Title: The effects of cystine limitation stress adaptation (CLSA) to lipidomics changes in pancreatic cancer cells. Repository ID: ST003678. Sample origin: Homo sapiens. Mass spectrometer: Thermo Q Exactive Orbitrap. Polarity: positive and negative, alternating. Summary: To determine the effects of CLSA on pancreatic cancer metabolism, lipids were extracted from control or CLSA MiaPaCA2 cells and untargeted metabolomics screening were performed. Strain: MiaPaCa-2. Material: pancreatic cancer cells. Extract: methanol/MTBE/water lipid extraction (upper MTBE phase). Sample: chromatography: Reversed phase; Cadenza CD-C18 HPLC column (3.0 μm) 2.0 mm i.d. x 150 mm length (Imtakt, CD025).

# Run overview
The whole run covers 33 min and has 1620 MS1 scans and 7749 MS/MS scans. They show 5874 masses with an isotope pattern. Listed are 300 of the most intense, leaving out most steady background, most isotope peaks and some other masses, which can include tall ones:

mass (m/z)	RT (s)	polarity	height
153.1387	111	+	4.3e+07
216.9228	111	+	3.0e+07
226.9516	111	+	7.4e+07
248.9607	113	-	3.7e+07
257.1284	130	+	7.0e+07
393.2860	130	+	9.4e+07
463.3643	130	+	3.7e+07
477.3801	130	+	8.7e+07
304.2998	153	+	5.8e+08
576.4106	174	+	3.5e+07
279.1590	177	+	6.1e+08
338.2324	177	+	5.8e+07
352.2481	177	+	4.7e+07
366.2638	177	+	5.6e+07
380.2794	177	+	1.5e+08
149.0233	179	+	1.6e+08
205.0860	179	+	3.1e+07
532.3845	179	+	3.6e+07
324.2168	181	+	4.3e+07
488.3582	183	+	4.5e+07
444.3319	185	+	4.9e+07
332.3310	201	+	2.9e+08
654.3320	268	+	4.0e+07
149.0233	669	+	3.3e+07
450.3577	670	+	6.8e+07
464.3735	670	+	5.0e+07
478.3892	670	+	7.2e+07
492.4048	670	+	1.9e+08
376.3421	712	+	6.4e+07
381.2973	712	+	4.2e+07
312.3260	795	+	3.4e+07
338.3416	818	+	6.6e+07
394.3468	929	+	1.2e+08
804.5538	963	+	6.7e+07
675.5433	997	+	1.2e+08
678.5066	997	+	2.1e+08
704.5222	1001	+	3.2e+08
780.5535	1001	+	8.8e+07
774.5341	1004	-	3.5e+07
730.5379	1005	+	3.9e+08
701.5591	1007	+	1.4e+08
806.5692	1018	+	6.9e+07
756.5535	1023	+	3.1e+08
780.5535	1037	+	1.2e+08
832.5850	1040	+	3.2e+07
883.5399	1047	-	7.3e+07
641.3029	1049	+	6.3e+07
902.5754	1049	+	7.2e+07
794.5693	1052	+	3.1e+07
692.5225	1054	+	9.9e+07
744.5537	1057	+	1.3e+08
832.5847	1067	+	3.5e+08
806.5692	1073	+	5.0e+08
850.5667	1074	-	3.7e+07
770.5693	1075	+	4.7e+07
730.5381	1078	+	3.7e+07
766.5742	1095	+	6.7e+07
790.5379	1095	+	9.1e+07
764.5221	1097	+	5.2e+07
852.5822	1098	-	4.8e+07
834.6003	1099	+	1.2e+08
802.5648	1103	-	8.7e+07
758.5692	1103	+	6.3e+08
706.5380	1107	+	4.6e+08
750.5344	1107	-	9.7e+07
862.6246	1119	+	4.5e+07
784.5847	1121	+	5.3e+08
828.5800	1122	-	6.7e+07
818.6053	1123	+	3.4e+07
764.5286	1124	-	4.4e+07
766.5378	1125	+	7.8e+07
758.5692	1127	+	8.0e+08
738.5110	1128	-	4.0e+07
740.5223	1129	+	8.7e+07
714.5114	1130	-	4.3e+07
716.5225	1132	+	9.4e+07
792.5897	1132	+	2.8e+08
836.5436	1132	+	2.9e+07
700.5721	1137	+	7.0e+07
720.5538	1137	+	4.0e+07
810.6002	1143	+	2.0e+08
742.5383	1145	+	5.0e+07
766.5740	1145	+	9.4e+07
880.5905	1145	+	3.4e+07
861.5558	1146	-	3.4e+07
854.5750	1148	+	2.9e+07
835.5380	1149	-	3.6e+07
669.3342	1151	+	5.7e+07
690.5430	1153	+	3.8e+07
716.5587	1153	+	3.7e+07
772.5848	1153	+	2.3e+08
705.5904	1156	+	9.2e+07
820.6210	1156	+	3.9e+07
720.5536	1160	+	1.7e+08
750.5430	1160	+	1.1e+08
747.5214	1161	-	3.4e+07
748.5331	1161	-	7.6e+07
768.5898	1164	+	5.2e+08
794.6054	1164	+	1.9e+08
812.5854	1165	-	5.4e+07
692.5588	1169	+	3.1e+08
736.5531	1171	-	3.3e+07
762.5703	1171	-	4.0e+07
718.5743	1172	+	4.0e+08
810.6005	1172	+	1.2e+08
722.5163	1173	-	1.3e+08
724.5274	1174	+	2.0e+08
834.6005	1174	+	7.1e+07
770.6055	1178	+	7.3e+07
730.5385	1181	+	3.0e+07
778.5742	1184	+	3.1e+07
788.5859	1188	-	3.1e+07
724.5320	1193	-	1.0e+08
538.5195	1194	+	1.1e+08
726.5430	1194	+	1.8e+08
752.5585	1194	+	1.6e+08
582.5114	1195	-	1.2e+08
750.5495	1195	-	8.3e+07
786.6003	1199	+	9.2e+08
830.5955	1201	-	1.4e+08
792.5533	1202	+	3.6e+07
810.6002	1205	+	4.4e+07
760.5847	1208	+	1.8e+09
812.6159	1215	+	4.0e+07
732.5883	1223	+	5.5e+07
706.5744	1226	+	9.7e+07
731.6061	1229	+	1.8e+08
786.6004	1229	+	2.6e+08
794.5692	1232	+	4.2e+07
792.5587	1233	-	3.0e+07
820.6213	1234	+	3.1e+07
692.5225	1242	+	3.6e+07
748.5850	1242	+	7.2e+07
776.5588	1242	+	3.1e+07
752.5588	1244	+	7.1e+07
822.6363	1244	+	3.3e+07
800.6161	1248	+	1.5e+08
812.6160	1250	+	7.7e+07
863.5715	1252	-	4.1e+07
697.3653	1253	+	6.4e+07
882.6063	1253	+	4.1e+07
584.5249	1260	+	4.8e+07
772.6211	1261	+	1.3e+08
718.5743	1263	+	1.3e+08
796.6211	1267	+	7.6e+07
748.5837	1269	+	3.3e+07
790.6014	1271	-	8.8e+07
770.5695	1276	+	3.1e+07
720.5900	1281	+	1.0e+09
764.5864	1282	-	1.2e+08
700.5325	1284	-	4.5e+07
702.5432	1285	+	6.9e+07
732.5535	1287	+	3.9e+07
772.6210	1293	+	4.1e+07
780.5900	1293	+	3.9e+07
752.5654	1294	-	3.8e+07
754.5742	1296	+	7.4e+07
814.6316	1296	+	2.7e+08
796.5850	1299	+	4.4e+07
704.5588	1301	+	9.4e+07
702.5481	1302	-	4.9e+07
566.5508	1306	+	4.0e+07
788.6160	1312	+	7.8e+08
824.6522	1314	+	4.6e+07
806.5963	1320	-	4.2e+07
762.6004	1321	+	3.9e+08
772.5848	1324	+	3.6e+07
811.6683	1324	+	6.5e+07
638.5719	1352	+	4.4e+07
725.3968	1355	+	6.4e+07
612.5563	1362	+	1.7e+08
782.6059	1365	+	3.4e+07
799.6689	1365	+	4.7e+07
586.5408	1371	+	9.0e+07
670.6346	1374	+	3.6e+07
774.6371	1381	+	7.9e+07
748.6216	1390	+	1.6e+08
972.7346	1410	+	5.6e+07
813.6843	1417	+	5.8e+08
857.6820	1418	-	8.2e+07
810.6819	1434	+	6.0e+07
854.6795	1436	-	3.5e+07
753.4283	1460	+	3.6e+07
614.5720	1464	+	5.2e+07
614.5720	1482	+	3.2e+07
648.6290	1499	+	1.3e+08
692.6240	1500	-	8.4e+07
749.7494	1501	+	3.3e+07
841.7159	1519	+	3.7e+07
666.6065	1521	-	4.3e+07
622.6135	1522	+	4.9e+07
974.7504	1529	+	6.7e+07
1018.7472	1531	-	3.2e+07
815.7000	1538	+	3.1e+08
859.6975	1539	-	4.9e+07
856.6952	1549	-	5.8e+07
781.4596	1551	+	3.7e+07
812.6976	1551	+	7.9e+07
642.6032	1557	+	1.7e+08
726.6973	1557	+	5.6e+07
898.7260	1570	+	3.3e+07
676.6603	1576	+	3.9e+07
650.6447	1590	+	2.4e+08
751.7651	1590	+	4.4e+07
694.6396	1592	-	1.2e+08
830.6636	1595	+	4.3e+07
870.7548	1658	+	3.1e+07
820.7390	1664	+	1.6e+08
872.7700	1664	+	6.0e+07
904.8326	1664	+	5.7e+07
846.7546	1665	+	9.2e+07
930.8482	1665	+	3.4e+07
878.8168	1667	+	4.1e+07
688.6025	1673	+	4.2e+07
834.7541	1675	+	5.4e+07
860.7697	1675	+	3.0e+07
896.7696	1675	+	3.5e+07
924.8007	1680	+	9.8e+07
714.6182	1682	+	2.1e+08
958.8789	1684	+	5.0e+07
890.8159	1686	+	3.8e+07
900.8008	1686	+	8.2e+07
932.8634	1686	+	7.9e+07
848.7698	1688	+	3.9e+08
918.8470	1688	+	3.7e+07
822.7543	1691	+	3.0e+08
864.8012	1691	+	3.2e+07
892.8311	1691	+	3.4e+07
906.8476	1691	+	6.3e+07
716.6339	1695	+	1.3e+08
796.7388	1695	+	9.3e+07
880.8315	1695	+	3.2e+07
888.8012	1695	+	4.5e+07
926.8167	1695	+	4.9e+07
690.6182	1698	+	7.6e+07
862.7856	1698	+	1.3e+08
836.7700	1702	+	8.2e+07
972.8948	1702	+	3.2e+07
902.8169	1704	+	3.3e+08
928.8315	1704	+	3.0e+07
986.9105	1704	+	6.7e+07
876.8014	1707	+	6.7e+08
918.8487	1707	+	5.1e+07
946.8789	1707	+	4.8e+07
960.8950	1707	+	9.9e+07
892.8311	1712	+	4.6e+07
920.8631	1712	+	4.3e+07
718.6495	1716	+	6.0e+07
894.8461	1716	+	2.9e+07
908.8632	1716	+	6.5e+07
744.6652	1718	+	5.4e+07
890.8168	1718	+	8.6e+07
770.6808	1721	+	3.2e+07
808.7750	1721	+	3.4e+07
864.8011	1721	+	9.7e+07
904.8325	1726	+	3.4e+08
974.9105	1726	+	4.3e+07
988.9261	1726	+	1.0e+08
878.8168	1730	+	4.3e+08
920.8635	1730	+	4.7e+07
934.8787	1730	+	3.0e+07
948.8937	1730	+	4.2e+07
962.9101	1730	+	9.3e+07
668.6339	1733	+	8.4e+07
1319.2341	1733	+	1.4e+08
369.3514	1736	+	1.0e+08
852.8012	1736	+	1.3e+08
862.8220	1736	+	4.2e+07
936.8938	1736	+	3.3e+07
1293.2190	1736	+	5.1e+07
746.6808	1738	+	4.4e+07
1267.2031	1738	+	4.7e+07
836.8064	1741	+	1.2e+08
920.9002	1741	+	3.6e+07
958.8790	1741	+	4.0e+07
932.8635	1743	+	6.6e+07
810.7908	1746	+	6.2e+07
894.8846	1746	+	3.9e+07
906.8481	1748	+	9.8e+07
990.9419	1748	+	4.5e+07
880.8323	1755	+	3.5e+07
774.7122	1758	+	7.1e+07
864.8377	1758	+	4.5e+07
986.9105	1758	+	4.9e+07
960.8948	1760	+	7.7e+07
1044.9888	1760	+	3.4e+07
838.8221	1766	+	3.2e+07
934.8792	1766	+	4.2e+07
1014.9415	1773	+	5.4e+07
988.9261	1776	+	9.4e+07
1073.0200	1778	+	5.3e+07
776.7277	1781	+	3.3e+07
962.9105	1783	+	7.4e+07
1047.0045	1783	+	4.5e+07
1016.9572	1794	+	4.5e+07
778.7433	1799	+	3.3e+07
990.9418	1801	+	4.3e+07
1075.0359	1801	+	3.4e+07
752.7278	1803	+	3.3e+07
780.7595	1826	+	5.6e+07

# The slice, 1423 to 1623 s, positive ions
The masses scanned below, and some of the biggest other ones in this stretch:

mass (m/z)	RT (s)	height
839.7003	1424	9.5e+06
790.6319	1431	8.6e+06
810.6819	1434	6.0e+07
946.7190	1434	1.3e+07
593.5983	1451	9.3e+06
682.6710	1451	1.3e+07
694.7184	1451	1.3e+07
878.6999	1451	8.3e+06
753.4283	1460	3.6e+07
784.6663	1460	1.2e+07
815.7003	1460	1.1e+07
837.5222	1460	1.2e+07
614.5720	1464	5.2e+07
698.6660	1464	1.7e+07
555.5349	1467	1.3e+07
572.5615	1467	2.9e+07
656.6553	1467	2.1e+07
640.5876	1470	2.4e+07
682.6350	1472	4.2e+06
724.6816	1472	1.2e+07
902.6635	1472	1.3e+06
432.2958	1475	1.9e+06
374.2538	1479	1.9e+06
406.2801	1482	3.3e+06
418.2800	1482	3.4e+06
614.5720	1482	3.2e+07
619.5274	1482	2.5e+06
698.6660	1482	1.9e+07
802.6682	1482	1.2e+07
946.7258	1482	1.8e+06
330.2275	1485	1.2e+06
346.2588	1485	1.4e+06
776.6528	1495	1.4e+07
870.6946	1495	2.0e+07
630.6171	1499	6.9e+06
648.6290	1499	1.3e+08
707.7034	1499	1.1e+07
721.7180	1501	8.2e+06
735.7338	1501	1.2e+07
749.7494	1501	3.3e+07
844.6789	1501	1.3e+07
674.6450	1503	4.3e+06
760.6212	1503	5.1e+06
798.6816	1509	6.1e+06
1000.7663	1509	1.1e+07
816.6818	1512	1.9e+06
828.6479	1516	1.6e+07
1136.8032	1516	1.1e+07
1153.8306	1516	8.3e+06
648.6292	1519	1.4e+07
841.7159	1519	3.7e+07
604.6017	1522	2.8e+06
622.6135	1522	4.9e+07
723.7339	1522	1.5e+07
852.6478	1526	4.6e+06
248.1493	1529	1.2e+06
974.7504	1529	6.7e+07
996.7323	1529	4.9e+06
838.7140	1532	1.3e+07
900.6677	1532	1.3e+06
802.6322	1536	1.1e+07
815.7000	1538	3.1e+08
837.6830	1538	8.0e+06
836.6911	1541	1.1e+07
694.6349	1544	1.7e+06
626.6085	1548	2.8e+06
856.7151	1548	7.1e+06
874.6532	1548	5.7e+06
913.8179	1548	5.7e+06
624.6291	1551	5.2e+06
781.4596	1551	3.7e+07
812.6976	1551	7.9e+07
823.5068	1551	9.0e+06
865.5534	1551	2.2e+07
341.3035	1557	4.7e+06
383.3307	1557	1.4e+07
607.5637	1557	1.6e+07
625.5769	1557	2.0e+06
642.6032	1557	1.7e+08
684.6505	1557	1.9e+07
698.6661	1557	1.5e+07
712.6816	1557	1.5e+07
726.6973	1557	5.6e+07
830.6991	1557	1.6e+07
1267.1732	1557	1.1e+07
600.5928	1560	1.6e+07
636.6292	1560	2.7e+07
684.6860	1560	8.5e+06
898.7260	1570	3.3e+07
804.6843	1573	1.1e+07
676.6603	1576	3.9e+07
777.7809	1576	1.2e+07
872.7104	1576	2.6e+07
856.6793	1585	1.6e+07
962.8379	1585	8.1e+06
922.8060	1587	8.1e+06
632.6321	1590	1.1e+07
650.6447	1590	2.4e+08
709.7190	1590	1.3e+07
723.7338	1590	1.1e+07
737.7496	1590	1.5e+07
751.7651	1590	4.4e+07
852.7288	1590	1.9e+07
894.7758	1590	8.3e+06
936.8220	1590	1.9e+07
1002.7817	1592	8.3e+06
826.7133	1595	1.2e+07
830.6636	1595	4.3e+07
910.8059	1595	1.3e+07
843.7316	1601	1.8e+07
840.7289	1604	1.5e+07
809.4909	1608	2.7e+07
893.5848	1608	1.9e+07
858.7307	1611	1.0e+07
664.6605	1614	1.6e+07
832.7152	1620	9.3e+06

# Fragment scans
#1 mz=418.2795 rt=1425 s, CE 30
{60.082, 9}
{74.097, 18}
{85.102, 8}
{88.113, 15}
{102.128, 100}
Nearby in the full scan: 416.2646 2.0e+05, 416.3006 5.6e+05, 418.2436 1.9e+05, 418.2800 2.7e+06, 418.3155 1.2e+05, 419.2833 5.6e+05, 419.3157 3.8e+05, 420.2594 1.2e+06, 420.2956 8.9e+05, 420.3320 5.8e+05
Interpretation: Candidate ion formulas, none certain: C21H40NO7+ 0.88. Assuming C21H40NO7+: assigned product ions: 102.128 C6H16N+, 88.113 C5H14N+, 85.102 C6H13+, 74.097 C4H12N+, 60.082 C3H10N+.

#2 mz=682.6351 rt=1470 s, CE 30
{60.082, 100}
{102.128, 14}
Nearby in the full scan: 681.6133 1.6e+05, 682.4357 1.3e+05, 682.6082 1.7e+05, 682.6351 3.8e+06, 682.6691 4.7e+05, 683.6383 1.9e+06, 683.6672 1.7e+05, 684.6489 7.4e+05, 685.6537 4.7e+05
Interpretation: Best ion formula, uncertain: C42H84NO5+. Confidence 0.51.

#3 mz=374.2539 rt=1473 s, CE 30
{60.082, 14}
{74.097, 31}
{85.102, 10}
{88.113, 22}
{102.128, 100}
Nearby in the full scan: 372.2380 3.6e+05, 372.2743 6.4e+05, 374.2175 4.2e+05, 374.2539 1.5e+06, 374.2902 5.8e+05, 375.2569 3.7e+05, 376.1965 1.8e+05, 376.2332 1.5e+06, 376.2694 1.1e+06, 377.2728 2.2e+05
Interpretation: Best ion formula, uncertain: C19H36NO6+. Confidence 0.62.
Assigned peaks:
  m/z 60.082 C3H10N+
  m/z 74.097 C4H12N+
  m/z 85.102 C6H13+
  m/z 88.113 C5H14N+
  m/z 102.128 C6H16N+

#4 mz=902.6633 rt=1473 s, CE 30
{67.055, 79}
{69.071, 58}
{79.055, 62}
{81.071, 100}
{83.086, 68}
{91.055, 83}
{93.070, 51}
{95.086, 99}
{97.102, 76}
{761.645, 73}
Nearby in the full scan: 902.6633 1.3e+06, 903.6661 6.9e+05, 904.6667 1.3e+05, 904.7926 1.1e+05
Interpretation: Best ion formula, uncertain: C53H93NO8P+. Confidence 0.79.
Assigned peaks:
  m/z 67.055 C5H7+
  m/z 69.071 C5H9+
  m/z 79.055 C6H7+
  m/z 81.071 C6H9+
  m/z 83.086 C6H11+
  m/z 91.055 C7H7+
  m/z 93.070 C7H9+
  m/z 95.086 C7H11+
  m/z 97.102 C7H13+
  m/z 761.645 C51H85O4+

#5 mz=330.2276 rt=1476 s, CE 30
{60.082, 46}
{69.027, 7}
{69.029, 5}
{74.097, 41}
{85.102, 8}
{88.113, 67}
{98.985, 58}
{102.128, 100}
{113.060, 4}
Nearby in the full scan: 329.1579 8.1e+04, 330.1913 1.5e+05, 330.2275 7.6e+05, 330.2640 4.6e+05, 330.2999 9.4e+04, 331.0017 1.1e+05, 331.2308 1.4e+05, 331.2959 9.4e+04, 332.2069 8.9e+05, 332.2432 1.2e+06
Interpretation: Best ion formula, uncertain: C17H32NO5+. This ion alone may not settle the call. Confidence 0.84. The spectrum may be mixed.
Assigned peaks:
  m/z 60.082 C3H10N+
  m/z 74.097 C4H12N+
  m/z 85.102 C6H13+
  m/z 88.113 C5H14N+
  m/z 102.128 C6H16N+
  m/z 113.060 C6H9O2+

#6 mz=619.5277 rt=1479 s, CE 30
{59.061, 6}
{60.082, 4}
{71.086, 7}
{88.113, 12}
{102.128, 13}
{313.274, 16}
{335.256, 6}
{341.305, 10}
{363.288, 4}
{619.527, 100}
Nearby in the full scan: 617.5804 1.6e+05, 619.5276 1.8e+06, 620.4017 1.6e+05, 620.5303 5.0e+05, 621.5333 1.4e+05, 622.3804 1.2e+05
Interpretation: C37H72NaO5+; most likely C37H72O5 as [M+Na]+. No structure assigned.

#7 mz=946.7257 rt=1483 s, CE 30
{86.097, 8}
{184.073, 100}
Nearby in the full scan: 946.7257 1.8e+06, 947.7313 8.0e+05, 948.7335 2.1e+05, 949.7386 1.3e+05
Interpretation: C56H101NO8P+; most likely C56H100NO8P as [M+H]+. No structure assigned. Confidence 0.85.
Assigned peaks:
  m/z 86.097 C5H12N+
  m/z 184.073 C5H15NO4P+

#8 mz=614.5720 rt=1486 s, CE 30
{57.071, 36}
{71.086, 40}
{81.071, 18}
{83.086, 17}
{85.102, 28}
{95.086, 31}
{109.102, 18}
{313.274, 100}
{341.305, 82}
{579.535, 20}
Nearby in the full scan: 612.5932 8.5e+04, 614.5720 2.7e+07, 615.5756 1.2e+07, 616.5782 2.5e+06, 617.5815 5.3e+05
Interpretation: Comes out with scan 6, and together they fit one molecule, C37H72O5, as [M+Na]+ there and [M+NH4]+ here. Level 3: DG 16:0_18:0 | C37H72O5 | [M+NH4]+. The spectrum gives chain length, not branching or attachment site.
Assigned peaks:
  m/z 57.071 C4H9+
  m/z 71.086 C5H11+
  m/z 81.071 C6H9+
  m/z 83.086 C6H11+
  m/z 85.102 C6H13+
  m/z 95.086 C7H11+
  m/z 109.102 C8H13+
  m/z 313.274 C19H37O3+
  m/z 341.305 C21H41O3+
  m/z 579.535 C37H71O4+ (loss of H2O + NH3)

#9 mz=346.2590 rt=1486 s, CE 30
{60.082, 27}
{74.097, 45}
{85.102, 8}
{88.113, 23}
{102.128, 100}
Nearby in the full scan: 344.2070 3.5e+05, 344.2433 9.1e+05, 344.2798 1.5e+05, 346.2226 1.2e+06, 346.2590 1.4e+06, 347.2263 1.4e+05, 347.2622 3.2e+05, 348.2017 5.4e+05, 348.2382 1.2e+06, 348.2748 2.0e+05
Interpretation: Best ion formula, uncertain: C18H36NO5+. Confidence 0.80.
Assigned peaks:
  m/z 60.082 C3H10N+
  m/z 74.097 C4H12N+
  m/z 85.102 C6H13+
  m/z 88.113 C5H14N+
  m/z 102.128 C6H16N+

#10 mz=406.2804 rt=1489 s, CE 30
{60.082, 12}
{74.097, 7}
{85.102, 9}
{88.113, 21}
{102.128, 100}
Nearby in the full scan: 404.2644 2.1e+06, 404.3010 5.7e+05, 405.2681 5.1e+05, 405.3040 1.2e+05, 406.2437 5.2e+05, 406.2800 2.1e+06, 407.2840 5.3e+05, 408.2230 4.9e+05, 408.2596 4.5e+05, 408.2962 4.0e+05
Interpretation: Candidate ion formulas, none certain: C20H40NO7+ 0.88. Assuming C20H40NO7+: assigned ions: 102.128 C6H16N+, 88.113 C5H14N+, 85.102 C6H13+, 74.097 C4H12N+, 60.082 C3H10N+.

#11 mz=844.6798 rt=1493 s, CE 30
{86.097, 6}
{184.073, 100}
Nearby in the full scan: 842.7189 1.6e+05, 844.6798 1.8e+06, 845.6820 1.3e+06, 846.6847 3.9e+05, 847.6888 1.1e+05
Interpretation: PC 40:1, C48H94NO8P, [M+H]+; phosphatidylcholine by its class-specific fragments. Only the total of carbons and double bonds is known.
Assigned peaks:
  m/z 86.097 C5H12N+
  m/z 184.073 C5H15NO4P+

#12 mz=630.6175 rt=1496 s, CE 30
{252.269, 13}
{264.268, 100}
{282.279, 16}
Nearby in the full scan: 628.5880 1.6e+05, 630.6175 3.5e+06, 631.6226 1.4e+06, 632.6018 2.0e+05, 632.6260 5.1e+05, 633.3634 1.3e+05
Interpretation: ceramide; Cer 18:1;O2/24:1; C42H81NO3; [M+H-H2O]+.
Assigned peaks:
  m/z 252.269 C17H34N+
  m/z 264.268 C18H34N+
  m/z 282.279 C18H36NO+

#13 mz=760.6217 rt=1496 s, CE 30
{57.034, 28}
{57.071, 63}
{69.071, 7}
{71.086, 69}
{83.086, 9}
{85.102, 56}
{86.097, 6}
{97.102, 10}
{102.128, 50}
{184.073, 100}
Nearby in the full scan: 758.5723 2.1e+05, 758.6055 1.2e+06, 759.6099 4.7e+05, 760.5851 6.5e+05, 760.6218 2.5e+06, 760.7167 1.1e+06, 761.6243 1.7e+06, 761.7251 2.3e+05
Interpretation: [M+H]+ of PC O-35:1, C43H86NO7P (rule-based lipid annotation). Only the total of carbons and double bonds is known.
Assigned peaks:
  m/z 57.034 C3H5O+
  m/z 57.071 C4H9+
  m/z 69.071 C5H9+
  m/z 71.086 C5H11+
  m/z 83.086 C6H11+
  m/z 85.102 C6H13+
  m/z 86.097 C5H12N+
  m/z 97.102 C7H13+
  m/z 102.128 C6H16N+
  m/z 184.073 C5H15NO4P+

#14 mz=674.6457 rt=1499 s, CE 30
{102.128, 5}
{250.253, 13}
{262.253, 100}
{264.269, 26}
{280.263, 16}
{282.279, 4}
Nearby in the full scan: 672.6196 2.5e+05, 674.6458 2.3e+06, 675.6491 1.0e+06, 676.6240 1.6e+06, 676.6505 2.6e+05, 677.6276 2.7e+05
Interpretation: The ion is C44H84NO3+. Confidence 1.00.
Assigned peaks:
  m/z 102.128 C6H16N+
  m/z 250.253 C17H32N+
  m/z 262.253 C18H32N+
  m/z 264.269 C18H34N+
  m/z 280.263 C18H34NO+
  m/z 282.279 C18H36NO+

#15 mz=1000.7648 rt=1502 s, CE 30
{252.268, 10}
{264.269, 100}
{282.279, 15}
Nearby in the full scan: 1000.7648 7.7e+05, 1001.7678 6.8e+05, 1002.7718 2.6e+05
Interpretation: C56H106NO13+; most likely C56H105NO13 as [M+H]+. No structure assigned. Confidence 1.00. Class: Sphingolipids.
Assigned peaks:
  m/z 252.268 C17H34N+
  m/z 264.269 C18H34N+
  m/z 282.279 C18H36NO+

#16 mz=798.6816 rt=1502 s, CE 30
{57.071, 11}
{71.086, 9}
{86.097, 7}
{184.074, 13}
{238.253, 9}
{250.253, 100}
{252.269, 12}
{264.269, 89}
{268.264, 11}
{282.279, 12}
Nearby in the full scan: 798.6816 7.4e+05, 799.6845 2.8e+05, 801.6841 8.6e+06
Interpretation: [M+H]+ of HexCer 41:1;O2, C47H91NO8 (rule-based lipid annotation).
Assigned peaks:
  m/z 57.071 C4H9+
  m/z 71.086 C5H11+
  m/z 238.253 C16H32N+
  m/z 250.253 C17H32N+
  m/z 252.269 C17H34N+
  m/z 264.269 C18H34N+
  m/z 268.264 C17H34NO+
  m/z 282.279 C18H36NO+

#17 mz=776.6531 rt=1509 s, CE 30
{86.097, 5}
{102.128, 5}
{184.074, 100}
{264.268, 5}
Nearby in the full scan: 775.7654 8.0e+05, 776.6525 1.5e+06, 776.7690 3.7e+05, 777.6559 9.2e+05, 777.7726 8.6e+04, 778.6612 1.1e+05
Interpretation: ether phosphatidylcholine; PC O-36:0; C44H90NO7P; [M+H]+. Only the total of carbons and double bonds is known.
Assigned peaks:
  m/z 86.097 C5H12N+
  m/z 102.128 C6H16N+
  m/z 184.074 C5H15NO4P+
  m/z 264.268 C18H34N+

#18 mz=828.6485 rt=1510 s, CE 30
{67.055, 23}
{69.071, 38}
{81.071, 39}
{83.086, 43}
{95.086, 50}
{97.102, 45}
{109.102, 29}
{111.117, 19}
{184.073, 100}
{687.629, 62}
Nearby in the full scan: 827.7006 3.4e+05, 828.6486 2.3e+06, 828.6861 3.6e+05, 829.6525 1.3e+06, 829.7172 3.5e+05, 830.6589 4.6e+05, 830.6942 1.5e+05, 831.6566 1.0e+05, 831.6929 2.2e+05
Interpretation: The ion is C47H91NO8P+. Confidence 0.99. Class: Glycerophospholipids.
Assigned peaks:
  m/z 67.055 C5H7+
  m/z 69.071 C5H9+
  m/z 81.071 C6H9+
  m/z 83.086 C6H11+
  m/z 95.086 C7H11+
  m/z 97.102 C7H13+
  m/z 109.102 C8H13+
  m/z 111.117 C8H15+
  m/z 184.073 C5H15NO4P+
  m/z 687.629 C45H83O4+

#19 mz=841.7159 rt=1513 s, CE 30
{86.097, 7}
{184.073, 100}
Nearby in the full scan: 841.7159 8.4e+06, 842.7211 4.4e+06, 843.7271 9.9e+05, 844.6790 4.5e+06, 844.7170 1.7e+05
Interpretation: Fragments are those of a sphingomyelin. Mass fits SM 44:2;O2, C49H97N2O6P, as [M+H]+. Only the total of carbons and double bonds is known.
Assigned peaks:
  m/z 86.097 C5H12N+
  m/z 184.073 C5H15NO4P+

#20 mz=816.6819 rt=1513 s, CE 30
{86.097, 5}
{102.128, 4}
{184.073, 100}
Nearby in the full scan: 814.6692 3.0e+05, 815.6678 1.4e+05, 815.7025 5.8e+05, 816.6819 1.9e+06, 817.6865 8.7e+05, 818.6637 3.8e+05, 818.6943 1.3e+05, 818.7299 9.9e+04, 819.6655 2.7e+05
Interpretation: [M+H]+ of PC O-39:1, C47H94NO7P (rule-based lipid annotation). Sum composition; the individual chains are not resolved.
Assigned peaks:
  m/z 86.097 C5H12N+
  m/z 102.128 C6H16N+
  m/z 184.073 C5H15NO4P+

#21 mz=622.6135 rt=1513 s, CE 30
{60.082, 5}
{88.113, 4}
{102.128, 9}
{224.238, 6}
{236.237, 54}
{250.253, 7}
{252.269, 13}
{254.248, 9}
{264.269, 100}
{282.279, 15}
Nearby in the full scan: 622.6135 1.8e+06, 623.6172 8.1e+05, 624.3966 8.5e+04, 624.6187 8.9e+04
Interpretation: Level 3: Cer 40:1;O2 | C40H79NO3 | [M+H]+.
Assigned peaks:
  m/z 88.113 C5H14N+
  m/z 102.128 C6H16N+
  m/z 224.238 C15H30N+
  m/z 236.237 C16H30N+
  m/z 250.253 C17H32N+
  m/z 252.269 C17H34N+
  m/z 254.248 C16H32NO+
  m/z 264.269 C18H34N+
  m/z 282.279 C18H36NO+

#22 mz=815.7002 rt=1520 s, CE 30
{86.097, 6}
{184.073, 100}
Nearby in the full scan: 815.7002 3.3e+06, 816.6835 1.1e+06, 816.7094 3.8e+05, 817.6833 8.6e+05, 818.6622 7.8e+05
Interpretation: sphingomyelin; SM 42:1;O2; C47H95N2O6P; [M+H]+. Only the total of carbons and double bonds is known.
Assigned peaks:
  m/z 86.097 C5H12N+
  m/z 184.073 C5H15NO4P+

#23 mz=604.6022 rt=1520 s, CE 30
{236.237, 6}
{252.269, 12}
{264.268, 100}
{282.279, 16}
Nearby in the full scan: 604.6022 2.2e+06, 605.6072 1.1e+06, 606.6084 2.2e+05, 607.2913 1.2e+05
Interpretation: Lipid: Cer 18:1;O2/22:0 (C40H79NO3, [M+H-H2O]+).
Assigned peaks:
  m/z 236.237 C16H30N+
  m/z 252.269 C17H34N+
  m/z 264.268 C18H34N+
  m/z 282.279 C18H36NO+

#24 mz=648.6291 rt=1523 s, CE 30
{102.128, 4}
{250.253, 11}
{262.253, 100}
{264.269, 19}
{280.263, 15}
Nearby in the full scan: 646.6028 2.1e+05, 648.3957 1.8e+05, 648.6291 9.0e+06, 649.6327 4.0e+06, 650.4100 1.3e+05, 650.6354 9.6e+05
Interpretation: C42H82NO3+; most likely C42H81NO3 as [M+H]+. No structure assigned. Confidence 0.98.
Assigned peaks:
  m/z 102.128 C6H16N+
  m/z 250.253 C17H32N+
  m/z 262.253 C18H32N+
  m/z 264.269 C18H34N+
  m/z 280.263 C18H34NO+

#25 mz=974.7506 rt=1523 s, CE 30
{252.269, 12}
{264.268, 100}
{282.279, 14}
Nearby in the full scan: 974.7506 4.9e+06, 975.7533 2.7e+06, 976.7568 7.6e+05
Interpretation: C54H104NO13+; most likely C54H103NO13 as [M+H]+. No structure assigned. Confidence 1.00. Class: Sphingolipids.
Assigned peaks:
  m/z 252.269 C17H34N+
  m/z 264.268 C18H34N+
  m/z 282.279 C18H36NO+

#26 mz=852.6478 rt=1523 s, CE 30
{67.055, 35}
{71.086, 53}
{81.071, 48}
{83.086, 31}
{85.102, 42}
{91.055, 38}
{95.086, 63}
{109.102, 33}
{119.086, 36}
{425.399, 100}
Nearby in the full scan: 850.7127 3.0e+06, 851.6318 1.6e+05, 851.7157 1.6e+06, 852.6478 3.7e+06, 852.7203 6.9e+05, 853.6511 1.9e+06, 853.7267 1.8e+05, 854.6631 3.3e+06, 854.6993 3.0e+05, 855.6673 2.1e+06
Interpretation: The ion is C49H91NO8P+. Confidence 0.98. Class: Glycerophospholipids.
Assigned peaks:
  m/z 67.055 C5H7+
  m/z 71.086 C5H11+
  m/z 81.071 C6H9+
  m/z 83.086 C6H11+
  m/z 85.102 C6H13+
  m/z 91.055 C7H7+
  m/z 95.086 C7H11+
  m/z 109.102 C8H13+
  m/z 119.086 C9H11+
  m/z 425.399 C27H53O3+

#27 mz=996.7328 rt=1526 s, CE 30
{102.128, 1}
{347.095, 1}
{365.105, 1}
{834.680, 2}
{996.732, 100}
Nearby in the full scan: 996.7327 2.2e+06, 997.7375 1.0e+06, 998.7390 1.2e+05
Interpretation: Appears at about the same time as scan 25, and together they fit one molecule, C54H103NO13, as [M+H]+ there and [M+Na]+ here. [M+Na]+ of Hex2Cer 42:1;O2, C54H103NO13. Confidence 0.99.
Assigned peaks:
  m/z 102.128 C6H16N+
  m/z 347.095 C12H20NaO10+
  m/z 365.105 C12H22NaO11+
  m/z 834.680 C48H93NNaO8+
  m/z 996.732 C54H103NNaO13+ precursor

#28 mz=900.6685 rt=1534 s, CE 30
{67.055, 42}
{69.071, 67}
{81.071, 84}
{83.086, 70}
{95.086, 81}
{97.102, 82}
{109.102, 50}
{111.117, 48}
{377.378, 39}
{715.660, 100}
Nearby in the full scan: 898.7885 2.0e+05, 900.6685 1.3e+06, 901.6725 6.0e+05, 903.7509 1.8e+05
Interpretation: Level 3: PS 44:2 | C50H94NO10P | [M+H]+.
Assigned peaks:
  m/z 67.055 C5H7+
  m/z 69.071 C5H9+
  m/z 81.071 C6H9+
  m/z 83.086 C6H11+
  m/z 95.086 C7H11+
  m/z 97.102 C7H13+
  m/z 109.102 C8H13+
  m/z 111.117 C8H15+
  m/z 377.378 C26H49O+
  m/z 715.660 C47H87O4+

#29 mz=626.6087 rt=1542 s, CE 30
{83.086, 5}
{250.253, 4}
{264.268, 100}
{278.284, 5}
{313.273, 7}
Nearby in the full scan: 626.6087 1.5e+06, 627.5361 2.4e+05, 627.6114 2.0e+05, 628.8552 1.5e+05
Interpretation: Level 4: C39H80NO4+.
Assigned peaks:
  m/z 83.086 C6H11+
  m/z 250.253 C17H32N+
  m/z 264.268 C18H34N+
  m/z 278.284 C19H36N+
  m/z 313.273 C19H37O3+

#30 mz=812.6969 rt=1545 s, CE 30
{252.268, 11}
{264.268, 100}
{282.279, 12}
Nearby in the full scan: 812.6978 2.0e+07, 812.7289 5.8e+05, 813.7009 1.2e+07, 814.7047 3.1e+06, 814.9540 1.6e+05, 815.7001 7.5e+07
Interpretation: Lipid: HexCer 18:1;O2/24:0 (C48H93NO8, [M+H]+). Double-bond positions are not determined.
Assigned peaks:
  m/z 252.268 C17H34N+
  m/z 264.268 C18H34N+
  m/z 282.279 C18H36NO+

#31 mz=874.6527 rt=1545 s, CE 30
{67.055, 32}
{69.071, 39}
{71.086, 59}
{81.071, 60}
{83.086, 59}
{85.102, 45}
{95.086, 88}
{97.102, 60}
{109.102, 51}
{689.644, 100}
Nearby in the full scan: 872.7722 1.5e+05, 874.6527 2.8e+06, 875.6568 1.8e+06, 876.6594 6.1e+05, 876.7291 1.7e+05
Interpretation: [M+H]+ of PS 42:1, C48H92NO10P (rule-based lipid annotation).
Assigned peaks:
  m/z 67.055 C5H7+
  m/z 69.071 C5H9+
  m/z 71.086 C5H11+
  m/z 81.071 C6H9+
  m/z 83.086 C6H11+
  m/z 85.102 C6H13+
  m/z 95.086 C7H11+
  m/z 97.102 C7H13+
  m/z 109.102 C8H13+
  m/z 689.644 C45H85O4+

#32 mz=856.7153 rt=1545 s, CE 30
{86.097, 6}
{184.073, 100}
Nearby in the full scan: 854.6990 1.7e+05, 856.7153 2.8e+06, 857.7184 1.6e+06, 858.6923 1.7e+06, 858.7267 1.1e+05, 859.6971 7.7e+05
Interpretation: ether phosphatidylcholine; PC O-42:2; C50H98NO7P; [M+H]+. Only the total of carbons and double bonds is known.
Assigned peaks:
  m/z 86.097 C5H12N+
  m/z 184.073 C5H15NO4P+

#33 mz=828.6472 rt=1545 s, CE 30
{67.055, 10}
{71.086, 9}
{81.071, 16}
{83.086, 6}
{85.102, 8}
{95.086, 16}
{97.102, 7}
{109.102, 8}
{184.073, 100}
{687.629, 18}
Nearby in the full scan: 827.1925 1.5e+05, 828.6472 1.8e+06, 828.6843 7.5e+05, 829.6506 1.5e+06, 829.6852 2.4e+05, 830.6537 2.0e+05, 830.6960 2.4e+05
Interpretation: The ion is C47H91NO8P+. Confidence 0.99. Class: Glycerophospholipids.
Assigned peaks:
  m/z 67.055 C5H7+
  m/z 71.086 C5H11+
  m/z 81.071 C6H9+
  m/z 83.086 C6H11+
  m/z 85.102 C6H13+
  m/z 95.086 C7H11+
  m/z 97.102 C7H13+
  m/z 109.102 C8H13+
  m/z 184.073 C5H15NO4P+
  m/z 687.629 C45H83O4+

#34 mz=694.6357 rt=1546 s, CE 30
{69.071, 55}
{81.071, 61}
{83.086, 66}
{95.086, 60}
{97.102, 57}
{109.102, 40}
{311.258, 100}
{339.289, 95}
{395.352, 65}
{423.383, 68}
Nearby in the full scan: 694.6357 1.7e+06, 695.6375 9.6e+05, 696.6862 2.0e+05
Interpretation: The ion is C43H84NO5+. Confidence 1.00. Class: Glycerolipids.
Assigned peaks:
  m/z 69.071 C5H9+
  m/z 81.071 C6H9+
  m/z 83.086 C6H11+
  m/z 95.086 C7H11+
  m/z 97.102 C7H13+
  m/z 109.102 C8H13+
  m/z 311.258 C19H35O3+
  m/z 339.289 C21H39O3+
  m/z 395.352 C25H47O3+
  m/z 423.383 C27H51O3+

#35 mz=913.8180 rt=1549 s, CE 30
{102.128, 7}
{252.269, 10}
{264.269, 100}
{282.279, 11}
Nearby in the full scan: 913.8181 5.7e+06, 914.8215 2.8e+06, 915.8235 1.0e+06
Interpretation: [M+NH4]+ of HexCer 48:1;O2, C54H105NO8. Confidence 0.98.
Assigned peaks:
  m/z 102.128 C6H16N+
  m/z 252.269 C17H34N+
  m/z 264.269 C18H34N+
  m/z 282.279 C18H36NO+

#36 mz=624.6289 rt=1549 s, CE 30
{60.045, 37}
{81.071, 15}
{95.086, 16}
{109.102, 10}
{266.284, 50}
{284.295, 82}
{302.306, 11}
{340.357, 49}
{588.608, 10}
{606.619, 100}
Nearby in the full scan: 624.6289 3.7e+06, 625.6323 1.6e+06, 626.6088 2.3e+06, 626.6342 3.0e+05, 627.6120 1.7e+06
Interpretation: Tentative: Cer 40:0;O2 (C40H81NO3, [M+H]+). (ceramide).
Assigned peaks:
  m/z 95.086 C7H11+
  m/z 109.102 C8H13+
  m/z 266.284 C18H36N+
  m/z 284.295 C18H38NO+
  m/z 302.306 C18H40NO2+
  m/z 340.357 C22H46NO+
  m/z 588.608 C40H78NO+ (loss of 2 H2O)
  m/z 606.619 C40H80NO2+ (loss of H2O)

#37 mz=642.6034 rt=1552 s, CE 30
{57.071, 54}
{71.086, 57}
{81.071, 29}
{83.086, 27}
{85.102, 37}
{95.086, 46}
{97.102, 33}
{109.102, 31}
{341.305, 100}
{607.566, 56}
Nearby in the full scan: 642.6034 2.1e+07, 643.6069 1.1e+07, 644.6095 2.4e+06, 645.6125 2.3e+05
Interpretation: Lipid: DG 18:0_18:0 (C39H76O5, [M+NH4]+).
Assigned peaks:
  m/z 57.071 C4H9+
  m/z 71.086 C5H11+
  m/z 81.071 C6H9+
  m/z 83.086 C6H11+
  m/z 85.102 C6H13+
  m/z 95.086 C7H11+
  m/z 97.102 C7H13+
  m/z 109.102 C8H13+
  m/z 341.305 C21H41O3+
  m/z 607.566 C39H75O4+ (loss of H2O + NH3)

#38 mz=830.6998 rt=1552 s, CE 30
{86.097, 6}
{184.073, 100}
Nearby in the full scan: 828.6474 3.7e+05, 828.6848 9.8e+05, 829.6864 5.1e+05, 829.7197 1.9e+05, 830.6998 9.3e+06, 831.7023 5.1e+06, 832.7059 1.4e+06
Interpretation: Level 3: PC O-40:1 | C48H96NO7P | [M+H]+. Sum composition; the individual chains are not resolved.
Assigned peaks:
  m/z 86.097 C5H12N+
  m/z 184.073 C5H15NO4P+

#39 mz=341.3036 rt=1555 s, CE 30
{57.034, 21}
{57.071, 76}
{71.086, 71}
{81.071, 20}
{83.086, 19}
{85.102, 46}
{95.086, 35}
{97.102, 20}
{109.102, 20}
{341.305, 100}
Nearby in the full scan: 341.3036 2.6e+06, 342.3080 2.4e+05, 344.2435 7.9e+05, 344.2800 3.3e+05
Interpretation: The ion is C21H41O3+. Confidence 1.00. Class: Glycerolipids. May be an in-source fragment.
Assigned peaks:
  m/z 57.034 C3H5O+
  m/z 57.071 C4H9+
  m/z 71.086 C5H11+
  m/z 81.071 C6H9+
  m/z 83.086 C6H11+
  m/z 85.102 C6H13+
  m/z 95.086 C7H11+
  m/z 97.102 C7H13+
  m/z 109.102 C8H13+
  m/z 341.305 C21H41O3+ precursor

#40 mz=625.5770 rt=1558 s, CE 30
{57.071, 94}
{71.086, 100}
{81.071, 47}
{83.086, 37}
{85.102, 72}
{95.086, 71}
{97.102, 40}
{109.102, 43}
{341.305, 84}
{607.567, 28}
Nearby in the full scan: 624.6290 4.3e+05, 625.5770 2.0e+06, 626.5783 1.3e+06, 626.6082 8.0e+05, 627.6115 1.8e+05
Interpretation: Elutes with scan 37, and the two masses fit one molecule, C39H76O5, as [M+NH4]+ there and [M+H]+ here. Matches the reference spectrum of DG 18:0_18:0: C39H76O5, ion [M+H]+. The spectrum gives chain length, not branching or attachment site. (diacylglycerol).
Assigned peaks:
  m/z 57.071 C4H9+
  m/z 71.086 C5H11+
  m/z 81.071 C6H9+
  m/z 83.086 C6H11+
  m/z 85.102 C6H13+
  m/z 95.086 C7H11+
  m/z 97.102 C7H13+
  m/z 109.102 C8H13+
  m/z 341.305 C21H41O3+
  m/z 607.567 C39H75O4+ (loss of H2O)

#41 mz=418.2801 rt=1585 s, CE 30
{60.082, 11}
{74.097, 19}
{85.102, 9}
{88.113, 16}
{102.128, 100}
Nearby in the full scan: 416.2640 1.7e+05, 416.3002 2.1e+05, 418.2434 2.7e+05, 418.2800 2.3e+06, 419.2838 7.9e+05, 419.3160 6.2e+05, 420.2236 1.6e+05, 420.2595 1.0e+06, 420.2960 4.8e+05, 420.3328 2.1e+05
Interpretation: Candidate ion formulas, none certain: C21H40NO7+ 0.87. Assuming C21H40NO7+: assigned product ions: 102.128 C6H16N+, 88.113 C5H14N+, 85.102 C6H13+, 74.097 C4H12N+, 60.082 C3H10N+.

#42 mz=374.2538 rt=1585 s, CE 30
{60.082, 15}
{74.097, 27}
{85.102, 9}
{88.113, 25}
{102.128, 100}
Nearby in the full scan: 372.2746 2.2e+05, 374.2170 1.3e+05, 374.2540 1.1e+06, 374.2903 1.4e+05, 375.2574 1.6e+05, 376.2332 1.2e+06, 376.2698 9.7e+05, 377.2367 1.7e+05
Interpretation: Best ion formula, uncertain: C19H36NO6+. Confidence 0.62.
Assigned peaks:
  m/z 60.082 C3H10N+
  m/z 74.097 C4H12N+
  m/z 85.102 C6H13+
  m/z 88.113 C5H14N+
  m/z 102.128 C6H16N+

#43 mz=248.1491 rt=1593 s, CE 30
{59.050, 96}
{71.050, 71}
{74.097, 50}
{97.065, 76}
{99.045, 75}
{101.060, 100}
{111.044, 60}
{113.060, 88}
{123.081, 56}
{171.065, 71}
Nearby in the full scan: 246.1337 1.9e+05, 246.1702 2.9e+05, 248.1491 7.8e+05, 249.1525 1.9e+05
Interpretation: Best ion formula, uncertain: C11H22NO5+. Confidence 0.87.
Assigned peaks:
  m/z 59.050 C3H7O+
  m/z 71.050 C4H7O+
  m/z 97.065 C6H9O+
  m/z 99.045 C5H7O2+
  m/z 101.060 C5H9O2+
  m/z 111.044 C6H7O2+
  m/z 113.060 C6H9O2+
  m/z 123.081 C8H11O+
  m/z 171.065 C8H11O4+

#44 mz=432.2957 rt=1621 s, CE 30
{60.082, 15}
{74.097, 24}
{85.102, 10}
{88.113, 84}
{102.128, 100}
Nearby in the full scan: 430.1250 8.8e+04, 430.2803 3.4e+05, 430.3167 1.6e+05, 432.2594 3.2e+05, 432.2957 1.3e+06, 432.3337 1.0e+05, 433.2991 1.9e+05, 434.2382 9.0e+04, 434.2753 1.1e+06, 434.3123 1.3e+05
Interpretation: Best ion formula, uncertain: C22H42NO7+. Confidence 0.50.
Assigned peaks:
  m/z 85.102 C6H13+

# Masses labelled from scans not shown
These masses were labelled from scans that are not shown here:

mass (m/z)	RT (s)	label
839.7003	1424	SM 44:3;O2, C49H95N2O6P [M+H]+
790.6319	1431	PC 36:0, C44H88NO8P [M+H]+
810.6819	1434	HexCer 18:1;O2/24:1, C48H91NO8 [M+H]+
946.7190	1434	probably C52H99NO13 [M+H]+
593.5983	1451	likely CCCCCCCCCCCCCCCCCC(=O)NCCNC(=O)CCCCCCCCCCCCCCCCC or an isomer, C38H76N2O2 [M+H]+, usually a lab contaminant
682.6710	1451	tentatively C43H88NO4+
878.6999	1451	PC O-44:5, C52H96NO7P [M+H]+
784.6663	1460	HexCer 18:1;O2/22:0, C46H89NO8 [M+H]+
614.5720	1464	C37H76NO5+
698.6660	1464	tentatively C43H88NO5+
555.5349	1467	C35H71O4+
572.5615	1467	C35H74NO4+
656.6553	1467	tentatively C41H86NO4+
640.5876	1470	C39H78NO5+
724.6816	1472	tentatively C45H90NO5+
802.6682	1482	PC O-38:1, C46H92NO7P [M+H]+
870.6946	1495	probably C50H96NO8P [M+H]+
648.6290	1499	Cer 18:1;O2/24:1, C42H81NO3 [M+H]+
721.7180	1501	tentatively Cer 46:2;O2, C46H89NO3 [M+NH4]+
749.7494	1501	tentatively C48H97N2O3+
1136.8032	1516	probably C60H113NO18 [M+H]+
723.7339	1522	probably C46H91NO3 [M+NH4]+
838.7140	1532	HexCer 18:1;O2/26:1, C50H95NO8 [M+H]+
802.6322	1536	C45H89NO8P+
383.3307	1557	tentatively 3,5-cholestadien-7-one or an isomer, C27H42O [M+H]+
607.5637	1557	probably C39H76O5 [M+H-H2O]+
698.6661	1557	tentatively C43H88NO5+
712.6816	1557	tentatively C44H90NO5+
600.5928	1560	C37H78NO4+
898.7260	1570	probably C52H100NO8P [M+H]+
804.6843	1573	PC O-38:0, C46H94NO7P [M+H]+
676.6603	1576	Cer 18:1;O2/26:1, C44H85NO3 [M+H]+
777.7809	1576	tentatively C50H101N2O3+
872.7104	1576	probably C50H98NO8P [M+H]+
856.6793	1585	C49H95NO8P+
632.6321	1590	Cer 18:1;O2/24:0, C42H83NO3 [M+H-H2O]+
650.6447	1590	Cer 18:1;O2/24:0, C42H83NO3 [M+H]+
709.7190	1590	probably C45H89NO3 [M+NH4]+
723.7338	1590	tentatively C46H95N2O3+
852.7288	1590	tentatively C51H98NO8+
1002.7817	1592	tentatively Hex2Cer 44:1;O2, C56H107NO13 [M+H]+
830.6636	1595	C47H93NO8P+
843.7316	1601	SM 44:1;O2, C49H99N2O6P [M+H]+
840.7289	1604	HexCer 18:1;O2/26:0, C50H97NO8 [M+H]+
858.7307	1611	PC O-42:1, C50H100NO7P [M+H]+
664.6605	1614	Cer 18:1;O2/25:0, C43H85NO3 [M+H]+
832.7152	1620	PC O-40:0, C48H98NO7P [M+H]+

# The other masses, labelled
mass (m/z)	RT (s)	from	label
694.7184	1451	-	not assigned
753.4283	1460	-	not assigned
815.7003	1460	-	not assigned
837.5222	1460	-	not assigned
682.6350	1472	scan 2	tentatively C42H84NO5+
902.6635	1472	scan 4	tentatively C53H93NO8P+
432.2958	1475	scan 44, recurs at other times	tentatively C22H42NO7+ (perhaps background, or a peak's tail)
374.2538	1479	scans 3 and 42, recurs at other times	tentatively C19H36NO6+ (perhaps background, or a peak's tail)
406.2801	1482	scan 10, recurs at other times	not assigned (perhaps background, or a peak's tail)
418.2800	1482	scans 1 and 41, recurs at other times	not assigned (perhaps background, or a peak's tail)
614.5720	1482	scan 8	DG 16:0_18:0, C37H72O5 [M+NH4]+
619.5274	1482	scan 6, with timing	probably [M+Na]+ of the molecule that gives 614.5720 (DG 16:0_18:0)
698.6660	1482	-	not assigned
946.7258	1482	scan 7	probably C56H100NO8P [M+H]+
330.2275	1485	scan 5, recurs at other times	tentatively C17H32NO5+ (the spectrum may be mixed) (perhaps background, or a peak's tail)
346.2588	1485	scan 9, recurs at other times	tentatively C18H36NO5+ (perhaps background, or a peak's tail)
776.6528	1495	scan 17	PC O-36:0, C44H90NO7P [M+H]+
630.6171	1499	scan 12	Cer 18:1;O2/24:1, C42H81NO3 [M+H-H2O]+
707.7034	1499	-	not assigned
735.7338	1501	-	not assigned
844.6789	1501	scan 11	PC 40:1, C48H94NO8P [M+H]+
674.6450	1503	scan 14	C44H84NO3+
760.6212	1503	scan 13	PC O-35:1, C43H86NO7P [M+H]+
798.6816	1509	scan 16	HexCer 41:1;O2, C47H91NO8 [M+H]+
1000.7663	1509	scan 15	probably C56H105NO13 [M+H]+
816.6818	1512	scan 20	PC O-39:1, C47H94NO7P [M+H]+
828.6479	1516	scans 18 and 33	C47H91NO8P+
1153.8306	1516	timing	probably [M+NH4]+ of the molecule that gives 1136.8032 (C60H113NO18)
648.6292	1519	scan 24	probably C42H81NO3 [M+H]+
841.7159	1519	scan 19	SM 44:2;O2, C49H97N2O6P [M+H]+
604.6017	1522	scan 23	Cer 18:1;O2/22:0, C40H79NO3 [M+H-H2O]+
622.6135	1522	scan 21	Cer 40:1;O2, C40H79NO3 [M+H]+
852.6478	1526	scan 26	C49H91NO8P+
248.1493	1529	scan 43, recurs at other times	tentatively C11H22NO5+ (perhaps background, or a peak's tail)
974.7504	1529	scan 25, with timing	probably [M+H]+ of the molecule that gives 996.7323 (Hex2Cer 42:1;O2)
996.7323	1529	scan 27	Hex2Cer 42:1;O2, C54H103NO13 [M+Na]+
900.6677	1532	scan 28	PS 44:2, C50H94NO10P [M+H]+
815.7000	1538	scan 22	SM 42:1;O2, C47H95N2O6P [M+H]+
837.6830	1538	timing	probably [M+Na]+ of the molecule that gives 815.7000 (SM 42:1;O2)
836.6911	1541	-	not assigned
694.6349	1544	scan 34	C43H84NO5+
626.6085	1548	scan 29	C39H80NO4+
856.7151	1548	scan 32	PC O-42:2, C50H98NO7P [M+H]+
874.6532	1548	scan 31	PS 42:1, C48H92NO10P [M+H]+
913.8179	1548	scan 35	HexCer 48:1;O2, C54H105NO8 [M+NH4]+
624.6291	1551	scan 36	tentatively Cer 40:0;O2 or an isomer, C40H81NO3 [M+H]+
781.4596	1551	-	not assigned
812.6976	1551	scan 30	HexCer 18:1;O2/24:0, C48H93NO8 [M+H]+
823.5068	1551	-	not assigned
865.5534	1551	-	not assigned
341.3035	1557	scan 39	C21H41O3+
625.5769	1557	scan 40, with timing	probably [M+H]+ of the molecule that gives 642.6032 (DG 18:0_18:0)
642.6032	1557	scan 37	DG 18:0_18:0, C39H76O5 [M+NH4]+
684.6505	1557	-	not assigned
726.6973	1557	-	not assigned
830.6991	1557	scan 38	PC O-40:1, C48H96NO7P [M+H]+
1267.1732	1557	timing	probably [2M+NH4]+ of the molecule that gives 642.6032 (DG 18:0_18:0)
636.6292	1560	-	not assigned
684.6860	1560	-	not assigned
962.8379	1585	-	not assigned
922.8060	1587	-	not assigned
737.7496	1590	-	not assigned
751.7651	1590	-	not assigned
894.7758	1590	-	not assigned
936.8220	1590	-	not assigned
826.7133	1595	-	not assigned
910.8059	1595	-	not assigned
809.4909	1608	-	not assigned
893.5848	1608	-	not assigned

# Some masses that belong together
- At 1482 s, 2 masses probably come from one molecule, DG 16:0_18:0 (C37H72O5): 614.5720 [M+NH4]+ and 619.5274 [M+Na]+.
- At 1516 s, 2 masses probably come from one molecule, C60H113NO18: 1136.8032 [M+H]+ and 1153.8306 [M+NH4]+.
- At 1529 s, 2 masses probably come from one molecule, Hex2Cer 42:1;O2 (C54H103NO13): 996.7323 [M+Na]+ and 974.7504 [M+H]+.
- At 1538 s, 2 masses probably come from one molecule, SM 42:1;O2 (C47H95N2O6P): 815.7000 [M+H]+ and 837.6830 [M+Na]+.
- At 1557 s, 3 masses probably come from one molecule, DG 18:0_18:0 (C39H76O5): 642.6032 [M+NH4]+, 625.5769 [M+H]+ and 1267.1732 [2M+NH4]+.